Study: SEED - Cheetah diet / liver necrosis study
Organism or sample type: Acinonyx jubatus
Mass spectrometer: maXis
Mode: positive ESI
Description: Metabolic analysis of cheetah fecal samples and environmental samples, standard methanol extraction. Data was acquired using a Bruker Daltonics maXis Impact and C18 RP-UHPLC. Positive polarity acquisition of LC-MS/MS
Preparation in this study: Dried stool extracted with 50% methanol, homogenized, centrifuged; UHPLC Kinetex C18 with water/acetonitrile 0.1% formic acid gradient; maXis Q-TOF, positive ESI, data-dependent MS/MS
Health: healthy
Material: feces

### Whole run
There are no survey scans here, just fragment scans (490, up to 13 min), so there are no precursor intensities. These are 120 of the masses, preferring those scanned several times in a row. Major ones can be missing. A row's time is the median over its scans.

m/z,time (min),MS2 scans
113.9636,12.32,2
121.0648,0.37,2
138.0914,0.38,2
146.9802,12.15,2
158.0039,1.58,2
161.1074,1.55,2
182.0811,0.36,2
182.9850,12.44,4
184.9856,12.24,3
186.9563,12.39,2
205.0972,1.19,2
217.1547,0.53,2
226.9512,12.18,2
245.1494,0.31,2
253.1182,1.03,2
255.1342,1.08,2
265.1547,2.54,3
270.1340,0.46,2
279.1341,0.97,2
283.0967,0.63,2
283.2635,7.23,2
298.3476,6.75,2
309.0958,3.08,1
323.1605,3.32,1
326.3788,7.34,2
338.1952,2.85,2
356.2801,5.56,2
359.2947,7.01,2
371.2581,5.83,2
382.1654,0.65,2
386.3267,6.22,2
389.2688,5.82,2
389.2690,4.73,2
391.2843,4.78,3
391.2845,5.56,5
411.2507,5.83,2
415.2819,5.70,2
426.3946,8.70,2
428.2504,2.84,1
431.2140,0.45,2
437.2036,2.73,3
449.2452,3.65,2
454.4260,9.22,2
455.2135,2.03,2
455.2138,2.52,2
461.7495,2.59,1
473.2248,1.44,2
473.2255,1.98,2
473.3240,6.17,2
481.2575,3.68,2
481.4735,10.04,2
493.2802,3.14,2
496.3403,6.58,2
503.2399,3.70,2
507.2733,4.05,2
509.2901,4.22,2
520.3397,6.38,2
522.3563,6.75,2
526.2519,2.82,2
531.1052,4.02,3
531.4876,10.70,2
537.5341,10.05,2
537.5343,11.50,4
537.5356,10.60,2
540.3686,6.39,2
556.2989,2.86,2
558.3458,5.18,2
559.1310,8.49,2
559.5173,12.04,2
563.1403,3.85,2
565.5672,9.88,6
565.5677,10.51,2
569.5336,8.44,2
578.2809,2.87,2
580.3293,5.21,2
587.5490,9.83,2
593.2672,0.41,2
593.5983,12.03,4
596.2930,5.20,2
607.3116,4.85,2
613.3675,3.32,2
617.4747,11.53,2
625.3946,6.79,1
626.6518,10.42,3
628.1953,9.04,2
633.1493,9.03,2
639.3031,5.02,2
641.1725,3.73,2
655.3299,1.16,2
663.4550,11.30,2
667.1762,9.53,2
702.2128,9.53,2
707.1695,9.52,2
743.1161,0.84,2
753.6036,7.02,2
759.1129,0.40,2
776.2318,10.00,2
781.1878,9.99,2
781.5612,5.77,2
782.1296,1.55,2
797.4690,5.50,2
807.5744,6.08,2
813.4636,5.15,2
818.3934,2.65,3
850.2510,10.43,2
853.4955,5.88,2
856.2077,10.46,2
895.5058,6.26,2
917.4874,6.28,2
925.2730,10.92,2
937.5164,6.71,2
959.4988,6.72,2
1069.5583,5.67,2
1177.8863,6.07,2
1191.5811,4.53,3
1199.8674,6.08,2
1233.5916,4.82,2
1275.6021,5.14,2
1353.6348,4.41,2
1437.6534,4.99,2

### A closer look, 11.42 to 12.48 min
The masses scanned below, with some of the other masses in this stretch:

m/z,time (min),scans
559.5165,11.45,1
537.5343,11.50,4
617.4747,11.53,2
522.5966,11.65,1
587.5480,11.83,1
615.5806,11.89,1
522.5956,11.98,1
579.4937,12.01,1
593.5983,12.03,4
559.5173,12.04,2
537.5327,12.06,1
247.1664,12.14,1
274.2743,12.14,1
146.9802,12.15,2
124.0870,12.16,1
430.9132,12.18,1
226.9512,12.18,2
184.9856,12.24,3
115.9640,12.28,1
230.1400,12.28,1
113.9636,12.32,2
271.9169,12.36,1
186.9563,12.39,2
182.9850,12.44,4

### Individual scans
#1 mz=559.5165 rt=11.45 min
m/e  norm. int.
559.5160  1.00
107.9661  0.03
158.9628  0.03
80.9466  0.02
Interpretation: Likely inorganic or metal-containing ion. A better scan would help confirm this.

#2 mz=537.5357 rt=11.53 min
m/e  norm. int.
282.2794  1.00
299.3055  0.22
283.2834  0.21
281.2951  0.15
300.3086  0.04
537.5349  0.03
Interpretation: Tentatively N-[2-(hexadecanoylamino)ethyl]hexadecanamide, CCCCCCCCCCCCCCCC(=O)NCCNC(=O)CCCCCCCCCCCCCCC or a related isomer (C34H68N2O2, [M+H]+). Likely class: Fatty Acyls.
Fragment ions: 537.5349: precursor; 299.3055: C18H39N2O+; 282.2794: C18H36NO+; 281.2951: C18H37N2+

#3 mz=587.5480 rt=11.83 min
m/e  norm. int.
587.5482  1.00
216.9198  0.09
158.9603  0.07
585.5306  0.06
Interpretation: Likely inorganic or metal-containing ion. A better scan would help confirm this.

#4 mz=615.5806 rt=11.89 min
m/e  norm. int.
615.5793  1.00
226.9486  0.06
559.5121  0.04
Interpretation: Likely inorganic or metal-containing ion. A better scan would help confirm this.

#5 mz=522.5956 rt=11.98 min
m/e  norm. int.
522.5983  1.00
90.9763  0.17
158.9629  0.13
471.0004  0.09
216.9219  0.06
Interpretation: Likely inorganic or metal-containing ion.

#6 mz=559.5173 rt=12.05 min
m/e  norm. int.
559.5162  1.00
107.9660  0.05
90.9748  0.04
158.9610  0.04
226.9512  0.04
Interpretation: Likely inorganic or metal-containing ion.

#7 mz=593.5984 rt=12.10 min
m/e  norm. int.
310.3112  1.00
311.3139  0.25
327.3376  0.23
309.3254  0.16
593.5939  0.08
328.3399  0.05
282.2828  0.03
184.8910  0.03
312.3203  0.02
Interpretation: Tentative composition C38H77N2O2+. This spectrum alone may not be enough to confirm it.
Fragment ions: 593.5939: precursor; 327.3376: C20H43N2O+; 310.3112: C20H40NO+; 309.3254: C20H41N2+
Structure candidates for C38H76N2O2 [M+H]+, most likely first: 52% CCCCCCCCCCCCCCCCCC(=O)NCCNC(=O)CCCCCCCCCCCCCCCCC; 3% N-(2-aminoethyl)-N-octadecanoyloctadecanamide, CCCCCCCCCCCCCCCCCC(=O)N(CCN)C(=O)CCCCCCCCCCCCCCCCC; 45% other

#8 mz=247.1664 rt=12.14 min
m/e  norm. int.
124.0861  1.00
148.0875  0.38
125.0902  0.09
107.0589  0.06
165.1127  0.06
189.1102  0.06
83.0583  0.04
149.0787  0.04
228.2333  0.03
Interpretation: The ion is C12H19N6+. A better scan would help confirm this.
Fragment ions: 165.1127: C8H13N4+ loss of C4H6N2; 148.0875: C8H10N3+ loss of C4H9N3; 124.0861: C6H10N3+

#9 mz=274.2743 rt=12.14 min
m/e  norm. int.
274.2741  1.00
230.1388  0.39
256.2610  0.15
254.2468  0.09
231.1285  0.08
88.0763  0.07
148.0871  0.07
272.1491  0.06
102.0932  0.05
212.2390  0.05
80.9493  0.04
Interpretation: The ion is C16H36NO2+.

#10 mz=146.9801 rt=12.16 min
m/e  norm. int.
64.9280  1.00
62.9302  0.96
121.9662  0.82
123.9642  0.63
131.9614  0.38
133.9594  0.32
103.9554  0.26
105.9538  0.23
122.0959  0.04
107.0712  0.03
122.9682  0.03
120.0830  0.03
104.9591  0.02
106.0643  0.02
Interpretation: Likely inorganic or metal-containing ion.

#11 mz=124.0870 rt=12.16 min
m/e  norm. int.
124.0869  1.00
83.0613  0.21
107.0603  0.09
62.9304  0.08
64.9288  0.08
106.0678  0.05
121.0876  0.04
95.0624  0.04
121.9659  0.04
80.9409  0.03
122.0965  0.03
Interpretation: The ion is C6H10N3+.

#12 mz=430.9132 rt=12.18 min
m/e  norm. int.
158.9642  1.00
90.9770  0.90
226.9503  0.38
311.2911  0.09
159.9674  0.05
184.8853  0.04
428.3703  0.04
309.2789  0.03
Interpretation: Likely salt cluster ion.

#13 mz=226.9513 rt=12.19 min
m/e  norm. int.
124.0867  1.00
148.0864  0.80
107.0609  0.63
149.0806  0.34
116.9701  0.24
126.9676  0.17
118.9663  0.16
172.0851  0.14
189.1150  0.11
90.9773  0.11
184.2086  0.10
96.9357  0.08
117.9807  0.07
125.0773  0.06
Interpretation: Likely salt cluster ion. A better scan would help confirm this.

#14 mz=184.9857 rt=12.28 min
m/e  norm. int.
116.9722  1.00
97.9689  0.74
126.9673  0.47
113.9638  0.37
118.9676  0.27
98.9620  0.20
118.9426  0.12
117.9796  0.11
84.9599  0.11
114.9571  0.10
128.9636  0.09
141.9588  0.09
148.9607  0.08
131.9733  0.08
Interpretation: Likely inorganic or metal-containing ion.

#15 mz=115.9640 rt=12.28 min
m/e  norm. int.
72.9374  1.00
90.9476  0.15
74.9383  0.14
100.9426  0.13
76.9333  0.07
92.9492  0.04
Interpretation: Likely inorganic or metal-containing ion.

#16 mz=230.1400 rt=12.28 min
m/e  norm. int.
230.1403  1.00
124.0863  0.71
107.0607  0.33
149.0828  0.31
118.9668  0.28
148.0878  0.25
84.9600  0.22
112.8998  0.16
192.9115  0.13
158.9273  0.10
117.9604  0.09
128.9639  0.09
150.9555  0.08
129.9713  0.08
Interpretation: Tentative composition C12H16N5+.
Fragment ions: 230.1403: precursor; 149.0828: C7H9N4+ loss of C5H7N; 148.0878: C8H10N3+ loss of C4H6N2; 124.0863: C6H10N3+; 107.0607: C6H7N2+

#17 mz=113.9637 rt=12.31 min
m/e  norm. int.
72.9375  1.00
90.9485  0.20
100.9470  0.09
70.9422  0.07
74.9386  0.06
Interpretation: Likely inorganic or metal-containing ion.

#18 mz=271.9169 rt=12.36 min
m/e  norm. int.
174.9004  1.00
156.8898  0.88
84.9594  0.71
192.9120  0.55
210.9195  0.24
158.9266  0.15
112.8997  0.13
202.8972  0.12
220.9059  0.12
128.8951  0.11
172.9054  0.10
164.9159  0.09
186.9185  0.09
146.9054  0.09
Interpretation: Likely inorganic or metal-containing ion.

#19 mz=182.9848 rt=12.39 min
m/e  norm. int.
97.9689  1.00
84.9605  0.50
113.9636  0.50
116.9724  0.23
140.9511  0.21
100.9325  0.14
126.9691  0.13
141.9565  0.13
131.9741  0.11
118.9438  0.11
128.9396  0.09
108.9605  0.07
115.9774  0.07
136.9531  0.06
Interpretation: Likely inorganic or metal-containing ion.

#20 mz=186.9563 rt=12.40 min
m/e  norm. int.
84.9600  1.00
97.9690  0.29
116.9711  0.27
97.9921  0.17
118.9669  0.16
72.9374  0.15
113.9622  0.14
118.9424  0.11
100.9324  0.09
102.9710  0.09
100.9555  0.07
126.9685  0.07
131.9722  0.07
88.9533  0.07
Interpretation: Likely inorganic or metal-containing ion.

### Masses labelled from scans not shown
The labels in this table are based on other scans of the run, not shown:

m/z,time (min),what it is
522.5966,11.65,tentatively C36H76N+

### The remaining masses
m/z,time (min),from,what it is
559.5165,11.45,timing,"probably [M+Na]+ of the molecule that gives 537.5343 (tentatively N-[2-(hexadecanoylamino)ethyl]hexadecanamide or an isomer), usually a lab contaminant"
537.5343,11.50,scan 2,"tentatively N-[2-(hexadecanoylamino)ethyl]hexadecanamide or an isomer, C34H68N2O2 [M+H]+, usually a lab contaminant"
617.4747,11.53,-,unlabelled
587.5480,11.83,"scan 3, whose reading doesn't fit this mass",unlabelled
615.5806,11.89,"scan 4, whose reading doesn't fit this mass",unlabelled
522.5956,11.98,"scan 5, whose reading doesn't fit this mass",unlabelled
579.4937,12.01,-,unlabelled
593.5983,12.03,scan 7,tentatively C38H77N2O2+
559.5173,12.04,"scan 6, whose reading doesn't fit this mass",unlabelled
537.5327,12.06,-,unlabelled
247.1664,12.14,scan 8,probably C12H19N6+
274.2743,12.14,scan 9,probably C16H36NO2+
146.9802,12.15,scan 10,probably an inorganic or metal-containing ion
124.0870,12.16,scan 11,probably C6H10N3+
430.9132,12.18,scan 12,probably a salt cluster ion
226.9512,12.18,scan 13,probably a salt cluster ion
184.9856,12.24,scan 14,probably an inorganic or metal-containing ion
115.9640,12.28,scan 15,probably an inorganic or metal-containing ion
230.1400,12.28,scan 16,tentatively C12H16N5+
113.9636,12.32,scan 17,probably an inorganic or metal-containing ion
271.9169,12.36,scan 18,probably an inorganic or metal-containing ion
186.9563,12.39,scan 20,probably an inorganic or metal-containing ion
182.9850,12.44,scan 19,probably an inorganic or metal-containing ion

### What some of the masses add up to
- At 11.50 min, 2 masses probably come from one molecule, tentatively N-[2-(hexadecanoylamino)ethyl]hexadecanamide or an isomer (C34H68N2O2), usually a lab contaminant: 537.5343 [M+H]+ and 559.5165 [M+Na]+.